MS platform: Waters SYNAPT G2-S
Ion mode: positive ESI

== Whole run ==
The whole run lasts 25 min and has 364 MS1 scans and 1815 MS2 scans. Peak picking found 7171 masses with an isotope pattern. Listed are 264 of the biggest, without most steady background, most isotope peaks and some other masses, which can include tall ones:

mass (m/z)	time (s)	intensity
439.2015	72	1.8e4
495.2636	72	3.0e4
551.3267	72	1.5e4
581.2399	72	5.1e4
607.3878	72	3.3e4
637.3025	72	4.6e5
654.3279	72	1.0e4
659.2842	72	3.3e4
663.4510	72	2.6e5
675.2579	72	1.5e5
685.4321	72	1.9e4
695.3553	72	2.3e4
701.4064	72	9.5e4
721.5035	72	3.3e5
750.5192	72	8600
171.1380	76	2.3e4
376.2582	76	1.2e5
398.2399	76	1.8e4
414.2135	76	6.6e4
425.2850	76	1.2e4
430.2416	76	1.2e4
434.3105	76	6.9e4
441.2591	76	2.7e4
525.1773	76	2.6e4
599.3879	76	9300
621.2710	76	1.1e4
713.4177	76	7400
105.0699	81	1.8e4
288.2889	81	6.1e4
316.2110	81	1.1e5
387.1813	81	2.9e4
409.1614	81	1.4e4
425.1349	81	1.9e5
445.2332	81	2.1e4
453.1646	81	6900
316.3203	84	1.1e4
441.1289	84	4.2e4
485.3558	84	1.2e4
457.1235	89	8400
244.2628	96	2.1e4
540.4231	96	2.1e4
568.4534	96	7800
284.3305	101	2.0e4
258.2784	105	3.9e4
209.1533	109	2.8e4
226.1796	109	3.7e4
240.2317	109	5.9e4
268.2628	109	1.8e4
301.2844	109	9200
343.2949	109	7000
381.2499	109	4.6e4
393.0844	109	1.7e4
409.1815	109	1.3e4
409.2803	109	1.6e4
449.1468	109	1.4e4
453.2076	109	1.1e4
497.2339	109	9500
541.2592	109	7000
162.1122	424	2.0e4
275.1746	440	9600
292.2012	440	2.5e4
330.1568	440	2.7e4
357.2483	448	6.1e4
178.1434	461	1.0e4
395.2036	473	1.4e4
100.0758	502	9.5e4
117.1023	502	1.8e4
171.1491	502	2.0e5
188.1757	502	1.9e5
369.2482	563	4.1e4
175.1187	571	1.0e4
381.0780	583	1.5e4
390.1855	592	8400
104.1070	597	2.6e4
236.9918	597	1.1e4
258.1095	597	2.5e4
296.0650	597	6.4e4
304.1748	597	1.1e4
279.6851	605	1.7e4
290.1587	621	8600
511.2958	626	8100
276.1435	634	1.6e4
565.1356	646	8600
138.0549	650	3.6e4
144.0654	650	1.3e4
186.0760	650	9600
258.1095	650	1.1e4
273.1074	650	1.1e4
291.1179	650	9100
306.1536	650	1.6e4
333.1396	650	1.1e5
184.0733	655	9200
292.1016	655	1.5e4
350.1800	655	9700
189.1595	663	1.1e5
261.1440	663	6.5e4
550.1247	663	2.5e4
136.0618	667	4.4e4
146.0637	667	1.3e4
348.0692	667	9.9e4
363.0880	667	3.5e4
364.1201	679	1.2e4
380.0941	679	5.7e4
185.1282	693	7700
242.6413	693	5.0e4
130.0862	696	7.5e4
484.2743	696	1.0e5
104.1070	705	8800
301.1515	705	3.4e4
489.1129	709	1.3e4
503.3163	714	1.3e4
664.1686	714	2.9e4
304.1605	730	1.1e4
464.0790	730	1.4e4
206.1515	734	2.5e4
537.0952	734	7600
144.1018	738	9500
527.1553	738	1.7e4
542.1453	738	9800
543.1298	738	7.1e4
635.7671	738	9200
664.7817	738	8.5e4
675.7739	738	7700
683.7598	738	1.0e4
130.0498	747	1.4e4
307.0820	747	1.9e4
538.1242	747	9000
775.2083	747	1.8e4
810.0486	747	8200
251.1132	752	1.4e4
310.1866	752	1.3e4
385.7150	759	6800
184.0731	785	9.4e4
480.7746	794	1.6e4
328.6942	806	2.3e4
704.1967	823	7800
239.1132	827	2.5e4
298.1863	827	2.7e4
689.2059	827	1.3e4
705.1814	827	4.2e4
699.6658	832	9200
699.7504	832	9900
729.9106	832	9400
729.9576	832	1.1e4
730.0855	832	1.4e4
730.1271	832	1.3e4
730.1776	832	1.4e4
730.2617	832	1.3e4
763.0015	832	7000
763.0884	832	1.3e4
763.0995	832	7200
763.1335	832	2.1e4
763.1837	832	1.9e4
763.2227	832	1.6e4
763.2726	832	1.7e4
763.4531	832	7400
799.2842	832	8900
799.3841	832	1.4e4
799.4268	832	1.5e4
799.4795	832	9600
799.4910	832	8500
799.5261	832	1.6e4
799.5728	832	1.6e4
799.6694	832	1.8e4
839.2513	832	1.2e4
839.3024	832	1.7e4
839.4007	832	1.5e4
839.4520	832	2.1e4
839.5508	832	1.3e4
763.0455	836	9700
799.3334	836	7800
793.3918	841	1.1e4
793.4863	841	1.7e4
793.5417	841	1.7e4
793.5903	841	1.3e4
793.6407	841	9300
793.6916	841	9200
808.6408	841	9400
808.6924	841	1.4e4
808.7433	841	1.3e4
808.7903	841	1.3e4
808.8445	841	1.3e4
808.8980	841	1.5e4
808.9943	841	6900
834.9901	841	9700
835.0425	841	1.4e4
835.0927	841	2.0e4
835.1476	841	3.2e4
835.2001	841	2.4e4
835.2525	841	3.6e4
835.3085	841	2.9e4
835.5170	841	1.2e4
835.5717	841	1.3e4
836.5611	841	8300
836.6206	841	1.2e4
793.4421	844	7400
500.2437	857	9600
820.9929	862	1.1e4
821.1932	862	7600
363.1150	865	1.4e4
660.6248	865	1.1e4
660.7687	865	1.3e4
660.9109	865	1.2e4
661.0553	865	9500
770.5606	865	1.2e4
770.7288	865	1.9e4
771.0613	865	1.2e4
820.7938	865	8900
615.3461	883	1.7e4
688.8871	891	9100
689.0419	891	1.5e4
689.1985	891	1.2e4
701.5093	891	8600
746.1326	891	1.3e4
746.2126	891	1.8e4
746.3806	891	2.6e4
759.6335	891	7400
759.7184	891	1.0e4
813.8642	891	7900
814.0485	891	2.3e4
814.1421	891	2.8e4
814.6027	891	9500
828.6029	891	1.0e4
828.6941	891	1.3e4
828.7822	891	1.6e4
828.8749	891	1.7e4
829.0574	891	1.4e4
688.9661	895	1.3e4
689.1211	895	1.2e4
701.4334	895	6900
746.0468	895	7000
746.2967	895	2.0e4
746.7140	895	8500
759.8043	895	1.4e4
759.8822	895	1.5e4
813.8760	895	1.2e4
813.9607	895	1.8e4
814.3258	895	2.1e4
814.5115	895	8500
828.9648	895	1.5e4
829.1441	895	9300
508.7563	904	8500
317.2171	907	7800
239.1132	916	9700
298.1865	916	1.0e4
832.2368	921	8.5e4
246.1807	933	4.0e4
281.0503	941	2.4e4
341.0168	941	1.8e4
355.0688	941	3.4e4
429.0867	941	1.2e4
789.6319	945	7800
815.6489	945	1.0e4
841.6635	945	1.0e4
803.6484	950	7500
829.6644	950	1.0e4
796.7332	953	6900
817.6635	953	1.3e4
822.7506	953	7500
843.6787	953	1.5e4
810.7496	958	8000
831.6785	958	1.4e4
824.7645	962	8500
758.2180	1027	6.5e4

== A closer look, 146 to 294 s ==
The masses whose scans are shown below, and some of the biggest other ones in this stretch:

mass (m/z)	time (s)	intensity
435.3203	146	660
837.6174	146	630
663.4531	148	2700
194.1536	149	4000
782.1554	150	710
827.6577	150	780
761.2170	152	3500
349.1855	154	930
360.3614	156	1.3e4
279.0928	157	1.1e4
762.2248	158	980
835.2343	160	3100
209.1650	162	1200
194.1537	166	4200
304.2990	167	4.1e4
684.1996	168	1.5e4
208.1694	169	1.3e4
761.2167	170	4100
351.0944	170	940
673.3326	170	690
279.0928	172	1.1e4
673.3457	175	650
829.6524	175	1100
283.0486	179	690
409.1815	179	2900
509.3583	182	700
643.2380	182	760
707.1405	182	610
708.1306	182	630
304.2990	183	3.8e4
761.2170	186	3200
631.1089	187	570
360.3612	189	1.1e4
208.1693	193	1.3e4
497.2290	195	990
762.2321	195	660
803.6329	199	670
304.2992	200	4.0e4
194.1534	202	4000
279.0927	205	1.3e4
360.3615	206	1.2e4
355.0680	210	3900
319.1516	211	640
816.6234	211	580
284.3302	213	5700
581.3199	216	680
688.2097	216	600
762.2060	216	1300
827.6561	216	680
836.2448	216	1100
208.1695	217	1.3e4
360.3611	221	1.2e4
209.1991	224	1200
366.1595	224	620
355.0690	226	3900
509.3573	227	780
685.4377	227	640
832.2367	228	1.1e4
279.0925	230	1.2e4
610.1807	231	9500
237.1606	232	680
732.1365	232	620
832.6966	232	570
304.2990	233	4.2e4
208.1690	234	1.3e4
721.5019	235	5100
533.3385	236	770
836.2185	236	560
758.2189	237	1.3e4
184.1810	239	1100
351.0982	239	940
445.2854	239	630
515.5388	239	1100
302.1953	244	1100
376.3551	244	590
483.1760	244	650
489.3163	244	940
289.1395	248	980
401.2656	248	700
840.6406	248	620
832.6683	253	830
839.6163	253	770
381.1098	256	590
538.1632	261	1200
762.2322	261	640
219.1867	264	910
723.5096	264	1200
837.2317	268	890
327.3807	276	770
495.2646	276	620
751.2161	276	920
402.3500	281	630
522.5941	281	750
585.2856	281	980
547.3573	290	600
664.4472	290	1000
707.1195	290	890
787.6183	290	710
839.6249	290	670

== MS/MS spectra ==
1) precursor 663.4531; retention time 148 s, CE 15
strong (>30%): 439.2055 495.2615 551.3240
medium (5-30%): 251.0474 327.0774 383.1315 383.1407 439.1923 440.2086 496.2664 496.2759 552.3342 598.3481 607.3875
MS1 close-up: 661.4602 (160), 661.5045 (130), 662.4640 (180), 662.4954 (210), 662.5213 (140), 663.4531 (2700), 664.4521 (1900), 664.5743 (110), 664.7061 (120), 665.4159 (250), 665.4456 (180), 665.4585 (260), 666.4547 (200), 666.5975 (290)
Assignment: The ion is C42H64O4P+. This scan alone may not settle the call.

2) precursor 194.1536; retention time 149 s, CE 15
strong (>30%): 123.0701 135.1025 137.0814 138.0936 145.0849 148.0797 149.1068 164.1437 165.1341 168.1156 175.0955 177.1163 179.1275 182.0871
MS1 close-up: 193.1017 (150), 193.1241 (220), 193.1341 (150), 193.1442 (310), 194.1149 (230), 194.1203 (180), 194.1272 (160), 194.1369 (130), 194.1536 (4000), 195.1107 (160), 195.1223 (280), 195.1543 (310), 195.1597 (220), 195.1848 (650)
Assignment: Ion formula probably C12H20NO+. Some main peaks are unassigned, so the spectrum may be mixed.

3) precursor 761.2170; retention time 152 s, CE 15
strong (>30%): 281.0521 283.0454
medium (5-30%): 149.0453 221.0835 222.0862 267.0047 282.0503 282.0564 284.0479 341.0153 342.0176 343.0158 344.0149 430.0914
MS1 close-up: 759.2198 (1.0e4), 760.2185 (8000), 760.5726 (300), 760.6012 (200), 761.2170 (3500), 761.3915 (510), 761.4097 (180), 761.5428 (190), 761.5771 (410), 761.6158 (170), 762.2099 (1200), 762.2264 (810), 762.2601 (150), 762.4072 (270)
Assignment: Likely siloxane background ion. This scan alone may not settle the call. The spectrum may be mixed.

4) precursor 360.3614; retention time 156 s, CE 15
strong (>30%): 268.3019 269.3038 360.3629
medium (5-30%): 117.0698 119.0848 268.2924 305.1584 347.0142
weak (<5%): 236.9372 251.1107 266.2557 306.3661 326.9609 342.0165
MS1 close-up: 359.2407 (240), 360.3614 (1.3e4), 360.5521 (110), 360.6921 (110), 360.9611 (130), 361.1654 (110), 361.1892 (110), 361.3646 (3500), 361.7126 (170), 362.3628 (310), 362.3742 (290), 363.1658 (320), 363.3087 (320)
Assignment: Ion formula probably C25H46N+.

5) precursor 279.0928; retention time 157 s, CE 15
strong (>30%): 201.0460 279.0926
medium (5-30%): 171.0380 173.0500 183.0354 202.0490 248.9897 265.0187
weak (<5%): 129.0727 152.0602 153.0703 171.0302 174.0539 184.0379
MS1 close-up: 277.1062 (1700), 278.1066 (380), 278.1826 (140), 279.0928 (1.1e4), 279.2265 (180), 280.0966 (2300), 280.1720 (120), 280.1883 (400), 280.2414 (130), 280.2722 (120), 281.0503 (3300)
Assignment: [M+H]+ of C18H15OP, probably Triphenylphosphine oxide, O=P(c1ccccc1)(c1ccccc1)c1ccccc1. Class: Benzene and substituted derivatives. This scan alone may not settle the call.
Annotated peaks: 279.0926: precursor; 201.0460: C12H10OP+ (piece *P(=O)(c1ccccc1)c1ccccc1)
Ranked candidates for C18H15OP [M+H]+: Triphenylphosphine oxide, O=P(c1ccccc1)(c1ccccc1)c1ccccc1: 75%; something else: 25%

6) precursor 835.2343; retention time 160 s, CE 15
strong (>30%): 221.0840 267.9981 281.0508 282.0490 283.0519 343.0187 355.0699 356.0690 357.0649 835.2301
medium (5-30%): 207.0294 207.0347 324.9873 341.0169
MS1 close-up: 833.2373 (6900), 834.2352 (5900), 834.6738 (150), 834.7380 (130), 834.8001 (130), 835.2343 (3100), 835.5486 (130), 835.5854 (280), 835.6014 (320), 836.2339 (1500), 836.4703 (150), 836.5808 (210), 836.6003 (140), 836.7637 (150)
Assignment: Unassigned. The spectrum may be mixed.

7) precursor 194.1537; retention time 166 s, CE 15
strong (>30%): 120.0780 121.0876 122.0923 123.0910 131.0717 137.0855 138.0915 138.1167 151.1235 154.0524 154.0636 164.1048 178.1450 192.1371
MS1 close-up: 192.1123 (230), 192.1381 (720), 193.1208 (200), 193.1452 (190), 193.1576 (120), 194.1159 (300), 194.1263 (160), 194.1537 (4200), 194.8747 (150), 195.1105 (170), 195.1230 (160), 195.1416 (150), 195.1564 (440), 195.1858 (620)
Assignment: Precursor loses C4H8 to 138.0915. Small ions: 138.0915 C8H12NO+, 123.0910 C7H11N2+.

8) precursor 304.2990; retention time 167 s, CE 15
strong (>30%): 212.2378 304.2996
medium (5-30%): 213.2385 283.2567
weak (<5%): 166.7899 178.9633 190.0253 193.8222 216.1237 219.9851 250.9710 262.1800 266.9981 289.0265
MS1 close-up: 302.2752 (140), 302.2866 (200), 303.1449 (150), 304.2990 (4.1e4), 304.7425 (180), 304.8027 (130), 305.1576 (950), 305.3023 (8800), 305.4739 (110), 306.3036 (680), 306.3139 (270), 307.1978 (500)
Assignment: [M]+ of C21H38N; a weak lead is Benzododecinium, CCCCCCCCCCCC[N+](C)(C)Cc1ccccc1 or something close to it. Class: Benzene and substituted derivatives.
Annotated peaks: 304.2996: precursor; 212.2378: C14H30N+ (C7H8 lost)

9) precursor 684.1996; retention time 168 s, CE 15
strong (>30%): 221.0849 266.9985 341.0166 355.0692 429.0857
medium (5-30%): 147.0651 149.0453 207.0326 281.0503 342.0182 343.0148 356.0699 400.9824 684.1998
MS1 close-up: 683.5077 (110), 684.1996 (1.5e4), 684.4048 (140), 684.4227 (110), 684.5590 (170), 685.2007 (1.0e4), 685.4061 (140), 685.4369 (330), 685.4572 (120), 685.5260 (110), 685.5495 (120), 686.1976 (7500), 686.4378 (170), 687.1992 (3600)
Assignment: Small ions: 149.0453 C6H5N4O+, 147.0651 C6H11O4+.

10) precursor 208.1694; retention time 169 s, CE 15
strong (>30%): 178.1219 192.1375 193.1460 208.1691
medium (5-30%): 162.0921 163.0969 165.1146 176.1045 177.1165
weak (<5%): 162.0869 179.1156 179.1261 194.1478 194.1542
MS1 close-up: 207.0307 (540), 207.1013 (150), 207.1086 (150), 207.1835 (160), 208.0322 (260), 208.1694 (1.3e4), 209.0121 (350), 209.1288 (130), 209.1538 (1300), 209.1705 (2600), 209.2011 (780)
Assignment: Ion formula probably C13H22NO+.
Annotated peaks: 208.1691: precursor; 194.1542: C12H20NO+ (CH2 lost); 193.1460: C12H19NO+•; 192.1375: C12H18NO+ (CH4 lost); 178.1219: C11H16NO+ (C2H6 lost); 165.1146: C10H15NO+•
Ranked candidates for C13H21NO [M+H]+: CC(C)(C)c1ccc(O)c(C(C)(C)C)n1 (in silico): 13%; something else: 87%

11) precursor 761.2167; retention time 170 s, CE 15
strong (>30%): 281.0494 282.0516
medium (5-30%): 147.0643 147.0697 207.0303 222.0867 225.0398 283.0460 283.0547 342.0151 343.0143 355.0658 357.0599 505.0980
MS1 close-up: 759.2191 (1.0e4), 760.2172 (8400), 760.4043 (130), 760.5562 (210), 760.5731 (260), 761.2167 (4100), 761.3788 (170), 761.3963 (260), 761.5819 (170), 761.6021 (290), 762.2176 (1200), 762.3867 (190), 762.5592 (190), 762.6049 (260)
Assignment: Likely siloxane background ion.

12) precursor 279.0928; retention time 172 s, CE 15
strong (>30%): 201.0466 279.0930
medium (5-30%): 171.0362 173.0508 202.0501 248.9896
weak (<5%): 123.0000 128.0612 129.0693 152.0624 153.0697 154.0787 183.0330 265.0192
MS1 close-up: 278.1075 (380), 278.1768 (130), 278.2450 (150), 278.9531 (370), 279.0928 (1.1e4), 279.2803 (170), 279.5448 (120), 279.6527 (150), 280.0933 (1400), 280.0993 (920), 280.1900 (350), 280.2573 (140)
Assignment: [M+H]+ of C18H15OP, probably Triphenylphosphine oxide, O=P(c1ccccc1)(c1ccccc1)c1ccccc1. Class: Benzene and substituted derivatives.
Annotated peaks: 279.0930: precursor; 201.0466: C12H10OP+ (piece *P(=O)(c1ccccc1)c1ccccc1)
Ranked candidates for C18H15OP [M+H]+: Triphenylphosphine oxide, O=P(c1ccccc1)(c1ccccc1)c1ccccc1: 70%; something else: 30%

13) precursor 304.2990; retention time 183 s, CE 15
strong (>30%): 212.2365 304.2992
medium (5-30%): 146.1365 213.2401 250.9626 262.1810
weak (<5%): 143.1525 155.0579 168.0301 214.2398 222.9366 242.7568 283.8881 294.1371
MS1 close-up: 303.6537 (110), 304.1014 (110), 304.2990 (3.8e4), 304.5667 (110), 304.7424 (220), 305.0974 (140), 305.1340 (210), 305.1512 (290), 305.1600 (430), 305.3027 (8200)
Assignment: [M]+ of C21H38N; a weak lead is Benzododecinium, CCCCCCCCCCCC[N+](C)(C)Cc1ccccc1 or something close to it.
Annotated peaks: 304.2992: precursor; 212.2365: C14H30N+ (C7H8 lost)

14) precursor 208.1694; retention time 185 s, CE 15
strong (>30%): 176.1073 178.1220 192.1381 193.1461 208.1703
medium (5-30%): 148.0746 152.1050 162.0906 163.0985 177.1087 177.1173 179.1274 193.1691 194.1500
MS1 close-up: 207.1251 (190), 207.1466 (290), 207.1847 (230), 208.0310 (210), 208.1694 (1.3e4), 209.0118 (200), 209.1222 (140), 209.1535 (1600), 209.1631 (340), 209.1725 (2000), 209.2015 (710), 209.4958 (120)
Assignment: C13H22NO+; most likely C13H21NO as [M+H]+. No structure assigned. This scan alone may not settle the call.
Annotated peaks: 208.1703: precursor; 193.1461: C12H19NO+•; 192.1381: C12H18NO+ (CH4 lost); 178.1220: C11H16NO+ (C2H6 lost)

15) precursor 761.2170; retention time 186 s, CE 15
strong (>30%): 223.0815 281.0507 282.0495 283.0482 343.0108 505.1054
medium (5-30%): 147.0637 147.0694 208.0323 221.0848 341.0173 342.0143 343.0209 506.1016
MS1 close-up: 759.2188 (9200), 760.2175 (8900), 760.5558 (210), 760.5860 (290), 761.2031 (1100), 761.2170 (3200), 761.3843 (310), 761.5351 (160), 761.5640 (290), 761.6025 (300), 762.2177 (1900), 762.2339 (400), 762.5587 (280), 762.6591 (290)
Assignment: Likely siloxane background ion. This scan alone may not settle the call. The spectrum may be mixed.

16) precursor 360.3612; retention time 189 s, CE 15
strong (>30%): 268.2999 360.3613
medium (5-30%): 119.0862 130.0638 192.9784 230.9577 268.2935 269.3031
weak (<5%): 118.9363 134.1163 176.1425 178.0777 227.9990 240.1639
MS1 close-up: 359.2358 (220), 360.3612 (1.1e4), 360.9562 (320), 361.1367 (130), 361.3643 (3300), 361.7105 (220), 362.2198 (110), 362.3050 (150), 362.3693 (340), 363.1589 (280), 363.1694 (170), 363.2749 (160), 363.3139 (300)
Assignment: Ion formula probably C25H46N+. Class: Benzene and substituted derivatives.
Annotated peaks: 360.3613: precursor; 268.2999: C18H38N+ (C7H8 lost); 176.1425: C12H18N+ (C13H28 lost); 119.0862: C9H11+
Ranked candidates for C25H46N [M]+: Cetalkonium, CCCCCCCCCCCCCCCC[N+](C)(C)Cc1ccccc1: 24%; something else: 76%

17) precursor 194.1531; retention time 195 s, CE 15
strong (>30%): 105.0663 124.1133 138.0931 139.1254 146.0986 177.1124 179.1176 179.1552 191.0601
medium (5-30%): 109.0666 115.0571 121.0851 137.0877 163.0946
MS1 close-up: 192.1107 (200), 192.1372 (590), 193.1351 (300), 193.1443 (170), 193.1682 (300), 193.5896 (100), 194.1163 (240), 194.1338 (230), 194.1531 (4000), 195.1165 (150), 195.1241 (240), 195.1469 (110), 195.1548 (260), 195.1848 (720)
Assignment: Ion formula probably C12H20NO+. This scan alone may not settle the call. Some main peaks are unassigned, so the spectrum may be mixed.

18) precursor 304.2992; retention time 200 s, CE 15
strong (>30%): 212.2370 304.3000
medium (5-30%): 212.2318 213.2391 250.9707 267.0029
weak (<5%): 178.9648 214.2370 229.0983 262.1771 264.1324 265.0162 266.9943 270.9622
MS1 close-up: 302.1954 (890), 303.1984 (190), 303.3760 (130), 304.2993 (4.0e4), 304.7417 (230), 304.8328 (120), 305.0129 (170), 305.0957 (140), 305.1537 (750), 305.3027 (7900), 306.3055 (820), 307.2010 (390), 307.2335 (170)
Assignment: [M]+ of C21H38N; a weak lead is Benzododecinium, CCCCCCCCCCCC[N+](C)(C)Cc1ccccc1 or something close to it.
Annotated peaks: 304.3000: precursor; 212.2370: C14H30N+ (C7H8 lost)
Ranked candidates for C21H38N [M]+: Benzododecinium, CCCCCCCCCCCC[N+](C)(C)Cc1ccccc1: 24%; something else: 76%

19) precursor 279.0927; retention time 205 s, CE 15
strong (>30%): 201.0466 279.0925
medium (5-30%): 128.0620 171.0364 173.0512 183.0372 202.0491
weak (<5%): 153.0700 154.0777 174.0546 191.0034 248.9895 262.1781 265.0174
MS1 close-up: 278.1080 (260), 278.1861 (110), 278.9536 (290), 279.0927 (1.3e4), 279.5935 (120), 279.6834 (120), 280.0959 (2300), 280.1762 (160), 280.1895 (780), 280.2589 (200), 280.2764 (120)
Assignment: Tentatively Triphenylphosphine oxide, O=P(c1ccccc1)(c1ccccc1)c1ccccc1 (C18H15OP, [M+H]+). Class: Benzene and substituted derivatives. This scan alone may not settle the call.
Annotated peaks: 279.0925: precursor; 201.0466: C12H10OP+ (C6H6 lost)
Ranked candidates for C18H15OP [M+H]+: Triphenylphosphine oxide, O=P(c1ccccc1)(c1ccccc1)c1ccccc1: 58%; something else: 42%

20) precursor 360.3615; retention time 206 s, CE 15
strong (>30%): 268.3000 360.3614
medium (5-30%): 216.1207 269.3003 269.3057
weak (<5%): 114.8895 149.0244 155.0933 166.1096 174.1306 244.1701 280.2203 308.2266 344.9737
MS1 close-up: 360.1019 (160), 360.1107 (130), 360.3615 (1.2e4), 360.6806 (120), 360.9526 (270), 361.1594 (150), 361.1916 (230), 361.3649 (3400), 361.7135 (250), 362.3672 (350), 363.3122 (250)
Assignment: [M]+ of C25H46N; a weak lead is Cetalkonium, CCCCCCCCCCCCCCCC[N+](C)(C)Cc1ccccc1 or something close to it. Class: Benzene and substituted derivatives.
Annotated peaks: 360.3614: precursor; 268.3000: C18H38N+ (C7H8 lost)

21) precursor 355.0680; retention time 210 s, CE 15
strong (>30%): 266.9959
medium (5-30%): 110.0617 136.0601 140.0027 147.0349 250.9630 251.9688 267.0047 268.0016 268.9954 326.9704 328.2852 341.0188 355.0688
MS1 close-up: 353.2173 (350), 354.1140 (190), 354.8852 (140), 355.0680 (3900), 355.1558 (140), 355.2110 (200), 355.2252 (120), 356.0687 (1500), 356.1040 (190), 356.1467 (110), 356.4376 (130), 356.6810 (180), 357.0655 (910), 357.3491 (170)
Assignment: No annotation.

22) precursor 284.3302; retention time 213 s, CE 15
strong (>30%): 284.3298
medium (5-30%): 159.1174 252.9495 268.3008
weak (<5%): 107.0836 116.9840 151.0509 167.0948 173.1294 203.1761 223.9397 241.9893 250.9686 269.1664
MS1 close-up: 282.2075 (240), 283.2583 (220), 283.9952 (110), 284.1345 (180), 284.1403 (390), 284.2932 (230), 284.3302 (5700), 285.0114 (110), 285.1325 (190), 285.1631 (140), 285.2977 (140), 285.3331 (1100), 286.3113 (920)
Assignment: Ion formula probably C19H42N+.

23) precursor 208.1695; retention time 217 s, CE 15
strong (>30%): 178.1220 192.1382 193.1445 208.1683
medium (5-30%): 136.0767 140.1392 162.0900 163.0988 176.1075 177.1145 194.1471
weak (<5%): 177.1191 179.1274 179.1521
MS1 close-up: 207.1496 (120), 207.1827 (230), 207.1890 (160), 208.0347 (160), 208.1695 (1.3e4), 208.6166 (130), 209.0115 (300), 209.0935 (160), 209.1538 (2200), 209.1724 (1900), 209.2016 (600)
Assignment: Ion formula probably C13H22NO+. This scan alone may not settle the call.

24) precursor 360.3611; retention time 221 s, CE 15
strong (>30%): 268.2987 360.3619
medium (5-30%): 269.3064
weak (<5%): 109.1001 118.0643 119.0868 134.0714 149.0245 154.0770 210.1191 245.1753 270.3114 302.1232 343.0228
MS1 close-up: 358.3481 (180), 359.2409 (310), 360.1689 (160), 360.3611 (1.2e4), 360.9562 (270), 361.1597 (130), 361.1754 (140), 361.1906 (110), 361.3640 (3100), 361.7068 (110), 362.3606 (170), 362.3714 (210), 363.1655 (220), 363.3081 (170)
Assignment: [M]+ of C25H46N; a weak lead is Cetalkonium, CCCCCCCCCCCCCCCC[N+](C)(C)Cc1ccccc1 or something close to it. Class: Benzene and substituted derivatives.
Annotated peaks: 360.3619: precursor; 268.2987: C18H38N+ (C7H8 lost); 109.1001: C8H13+

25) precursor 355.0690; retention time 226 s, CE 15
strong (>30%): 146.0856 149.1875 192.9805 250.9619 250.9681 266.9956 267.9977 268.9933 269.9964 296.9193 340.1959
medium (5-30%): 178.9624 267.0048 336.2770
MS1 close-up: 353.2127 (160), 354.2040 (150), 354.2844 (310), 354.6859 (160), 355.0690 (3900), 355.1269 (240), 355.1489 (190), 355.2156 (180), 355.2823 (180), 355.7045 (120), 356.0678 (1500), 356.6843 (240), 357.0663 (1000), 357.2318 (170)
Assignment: No annotation.

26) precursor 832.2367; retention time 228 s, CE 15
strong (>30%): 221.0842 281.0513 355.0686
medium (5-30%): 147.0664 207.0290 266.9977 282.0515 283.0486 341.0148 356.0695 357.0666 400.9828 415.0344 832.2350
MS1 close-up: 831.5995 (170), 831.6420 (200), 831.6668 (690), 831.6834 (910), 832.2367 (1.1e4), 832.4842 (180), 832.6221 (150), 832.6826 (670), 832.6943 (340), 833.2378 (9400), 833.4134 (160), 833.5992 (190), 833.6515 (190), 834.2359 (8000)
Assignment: Small ions: 147.0664 C7H7N4+.

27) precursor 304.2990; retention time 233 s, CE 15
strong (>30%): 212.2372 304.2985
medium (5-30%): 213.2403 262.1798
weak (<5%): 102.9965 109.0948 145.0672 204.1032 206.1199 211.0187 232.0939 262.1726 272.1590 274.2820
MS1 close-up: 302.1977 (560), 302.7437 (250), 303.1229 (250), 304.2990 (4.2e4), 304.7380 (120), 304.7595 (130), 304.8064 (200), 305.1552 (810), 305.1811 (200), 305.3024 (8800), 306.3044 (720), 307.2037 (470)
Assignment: [M]+ of C21H38N; a weak lead is Benzododecinium, CCCCCCCCCCCC[N+](C)(C)Cc1ccccc1 or something close to it. Class: Benzene and substituted derivatives.
Annotated peaks: 304.2985: precursor; 212.2372: C14H30N+ (C7H8 lost)

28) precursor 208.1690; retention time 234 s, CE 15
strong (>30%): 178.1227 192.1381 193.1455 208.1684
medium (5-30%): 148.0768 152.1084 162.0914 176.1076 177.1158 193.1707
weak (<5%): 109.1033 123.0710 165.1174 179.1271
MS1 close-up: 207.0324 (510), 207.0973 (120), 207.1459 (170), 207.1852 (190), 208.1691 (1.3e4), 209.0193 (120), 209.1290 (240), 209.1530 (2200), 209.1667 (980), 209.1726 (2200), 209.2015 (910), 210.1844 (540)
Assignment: C13H22NO+; most likely C13H21NO as [M+H]+. No structure assigned. This scan alone may not settle the call.
Annotated peaks: 208.1684: precursor; 193.1455: C12H19NO+•; 192.1381: C12H18NO+ (CH4 lost); 178.1227: C11H16NO+ (C2H6 lost)

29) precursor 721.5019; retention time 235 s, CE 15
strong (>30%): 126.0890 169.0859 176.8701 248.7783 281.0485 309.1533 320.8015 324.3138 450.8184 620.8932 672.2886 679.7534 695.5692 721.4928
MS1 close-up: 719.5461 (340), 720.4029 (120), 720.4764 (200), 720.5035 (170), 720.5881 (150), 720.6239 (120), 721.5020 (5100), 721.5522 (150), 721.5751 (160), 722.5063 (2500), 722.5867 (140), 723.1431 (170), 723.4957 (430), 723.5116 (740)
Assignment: Small ions: 169.0859 C9H13O3+.

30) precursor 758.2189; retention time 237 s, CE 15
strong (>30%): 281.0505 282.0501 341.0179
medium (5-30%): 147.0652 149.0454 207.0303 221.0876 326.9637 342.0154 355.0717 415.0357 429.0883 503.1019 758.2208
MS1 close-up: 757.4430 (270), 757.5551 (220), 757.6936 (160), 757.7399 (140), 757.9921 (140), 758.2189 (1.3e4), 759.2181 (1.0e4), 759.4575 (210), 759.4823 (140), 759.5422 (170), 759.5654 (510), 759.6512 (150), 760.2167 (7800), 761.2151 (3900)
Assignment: Small ions: 149.0454 C6H5N4O+, 147.0652 C6H11O4+.

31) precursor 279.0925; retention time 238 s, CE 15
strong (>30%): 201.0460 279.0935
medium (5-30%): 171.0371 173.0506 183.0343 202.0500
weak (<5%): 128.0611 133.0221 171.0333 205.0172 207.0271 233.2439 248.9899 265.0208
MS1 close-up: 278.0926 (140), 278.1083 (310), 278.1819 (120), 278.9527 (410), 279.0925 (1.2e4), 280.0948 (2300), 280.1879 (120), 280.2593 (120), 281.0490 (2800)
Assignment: Tentatively Triphenylphosphine oxide, O=P(c1ccccc1)(c1ccccc1)c1ccccc1 (C18H15OP, [M+H]+). This scan alone may not settle the call.
Annotated peaks: 279.0935: precursor; 201.0460: C12H10OP+ (C6H6 lost)
Ranked candidates for C18H15OP [M+H]+: Triphenylphosphine oxide, O=P(c1ccccc1)(c1ccccc1)c1ccccc1: 54%; something else: 46%

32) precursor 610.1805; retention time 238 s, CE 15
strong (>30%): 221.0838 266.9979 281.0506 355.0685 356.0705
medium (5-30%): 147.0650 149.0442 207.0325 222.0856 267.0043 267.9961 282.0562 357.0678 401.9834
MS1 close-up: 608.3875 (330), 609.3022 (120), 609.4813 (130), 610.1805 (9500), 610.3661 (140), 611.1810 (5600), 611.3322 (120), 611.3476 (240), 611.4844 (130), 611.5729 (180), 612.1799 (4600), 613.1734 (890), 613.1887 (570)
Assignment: Small ions: 149.0442 C5H9O5+, 147.0650 C6H11O4+.

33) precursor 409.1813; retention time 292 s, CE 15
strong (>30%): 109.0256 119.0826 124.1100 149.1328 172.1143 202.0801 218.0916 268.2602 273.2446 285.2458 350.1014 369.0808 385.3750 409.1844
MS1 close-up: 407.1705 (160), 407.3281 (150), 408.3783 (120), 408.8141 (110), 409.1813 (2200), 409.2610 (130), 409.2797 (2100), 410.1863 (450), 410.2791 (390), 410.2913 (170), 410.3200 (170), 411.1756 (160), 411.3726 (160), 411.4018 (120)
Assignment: Small ions: 149.1328 C11H17+. The spectrum may be mixed.

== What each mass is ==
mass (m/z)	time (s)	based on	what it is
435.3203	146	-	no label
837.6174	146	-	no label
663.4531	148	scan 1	probably C42H64O4P+
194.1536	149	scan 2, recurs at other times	tentatively C12H20NO+ (the spectrum may be mixed) (perhaps background, or a peak's tail)
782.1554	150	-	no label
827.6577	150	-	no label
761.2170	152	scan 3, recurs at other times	probably a siloxane background ion (perhaps background, or a peak's tail)
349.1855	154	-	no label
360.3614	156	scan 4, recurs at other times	tentatively C25H46N+ (perhaps background, or a peak's tail)
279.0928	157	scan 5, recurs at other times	likely Triphenylphosphine oxide, C18H15OP [M+H]+, usually a lab contaminant (perhaps background, or a peak's tail)
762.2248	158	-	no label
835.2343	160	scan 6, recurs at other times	no label (perhaps background, or a peak's tail)
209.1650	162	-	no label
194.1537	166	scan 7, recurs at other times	no label (perhaps background, or a peak's tail)
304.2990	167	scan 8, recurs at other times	tentatively Benzododecinium or an isomer, C21H38N [M]+, usually a lab contaminant (perhaps background, or a peak's tail)
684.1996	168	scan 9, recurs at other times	no label (perhaps background, or a peak's tail)
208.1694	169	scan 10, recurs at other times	tentatively C13H22NO+ (perhaps background, or a peak's tail)
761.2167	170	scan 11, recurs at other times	probably a siloxane background ion (perhaps background, or a peak's tail)
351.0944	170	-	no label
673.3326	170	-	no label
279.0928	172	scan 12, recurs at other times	likely Triphenylphosphine oxide, C18H15OP [M+H]+, usually a lab contaminant (perhaps background, or a peak's tail)
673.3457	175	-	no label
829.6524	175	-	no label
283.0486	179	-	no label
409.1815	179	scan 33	no label
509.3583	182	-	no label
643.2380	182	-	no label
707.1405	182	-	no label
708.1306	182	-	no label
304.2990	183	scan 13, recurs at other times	tentatively Benzododecinium or an isomer, C21H38N [M]+, usually a lab contaminant (perhaps background, or a peak's tail)
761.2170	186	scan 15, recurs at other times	probably a siloxane background ion (perhaps background, or a peak's tail)
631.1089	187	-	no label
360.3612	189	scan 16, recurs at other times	tentatively C25H46N+ (perhaps background, or a peak's tail)
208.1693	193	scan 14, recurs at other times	probably C13H21NO [M+H]+ (perhaps background, or a peak's tail)
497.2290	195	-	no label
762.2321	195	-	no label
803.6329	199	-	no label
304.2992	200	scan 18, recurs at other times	tentatively Benzododecinium or an isomer, C21H38N [M]+, usually a lab contaminant (perhaps background, or a peak's tail)
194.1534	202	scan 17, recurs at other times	tentatively C12H20NO+ (the spectrum may be mixed) (perhaps background, or a peak's tail)
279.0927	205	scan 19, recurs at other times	tentatively Triphenylphosphine oxide, C18H15OP [M+H]+, usually a lab contaminant (perhaps background, or a peak's tail)
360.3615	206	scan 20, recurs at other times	tentatively Cetalkonium or an isomer, C25H46N [M]+, usually a lab contaminant (perhaps background, or a peak's tail)
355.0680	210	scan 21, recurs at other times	no label (perhaps background, or a peak's tail)
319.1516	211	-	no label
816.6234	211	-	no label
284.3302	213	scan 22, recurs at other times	tentatively C19H42N+ (perhaps background, or a peak's tail)
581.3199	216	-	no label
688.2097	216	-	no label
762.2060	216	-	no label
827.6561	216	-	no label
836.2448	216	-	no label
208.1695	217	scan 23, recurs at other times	tentatively C13H22NO+ (perhaps background, or a peak's tail)
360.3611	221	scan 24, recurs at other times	tentatively Cetalkonium or an isomer, C25H46N [M]+, usually a lab contaminant (perhaps background, or a peak's tail)
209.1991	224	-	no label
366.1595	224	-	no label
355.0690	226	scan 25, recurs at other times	no label (perhaps background, or a peak's tail)
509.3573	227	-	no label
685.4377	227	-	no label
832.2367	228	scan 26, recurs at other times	no label (perhaps background, or a peak's tail)
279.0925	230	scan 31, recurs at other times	tentatively Triphenylphosphine oxide, C18H15OP [M+H]+, usually a lab contaminant (perhaps background, or a peak's tail)
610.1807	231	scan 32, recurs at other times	no label (perhaps background, or a peak's tail)
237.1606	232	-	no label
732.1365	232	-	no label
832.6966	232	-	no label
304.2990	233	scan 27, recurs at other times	tentatively Benzododecinium or an isomer, C21H38N [M]+, usually a lab contaminant (perhaps background, or a peak's tail)
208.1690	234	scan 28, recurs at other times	probably C13H21NO [M+H]+ (perhaps background, or a peak's tail)
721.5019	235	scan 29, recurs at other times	no label (perhaps background, or a peak's tail)
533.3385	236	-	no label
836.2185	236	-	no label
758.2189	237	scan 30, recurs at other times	no label (perhaps background, or a peak's tail)
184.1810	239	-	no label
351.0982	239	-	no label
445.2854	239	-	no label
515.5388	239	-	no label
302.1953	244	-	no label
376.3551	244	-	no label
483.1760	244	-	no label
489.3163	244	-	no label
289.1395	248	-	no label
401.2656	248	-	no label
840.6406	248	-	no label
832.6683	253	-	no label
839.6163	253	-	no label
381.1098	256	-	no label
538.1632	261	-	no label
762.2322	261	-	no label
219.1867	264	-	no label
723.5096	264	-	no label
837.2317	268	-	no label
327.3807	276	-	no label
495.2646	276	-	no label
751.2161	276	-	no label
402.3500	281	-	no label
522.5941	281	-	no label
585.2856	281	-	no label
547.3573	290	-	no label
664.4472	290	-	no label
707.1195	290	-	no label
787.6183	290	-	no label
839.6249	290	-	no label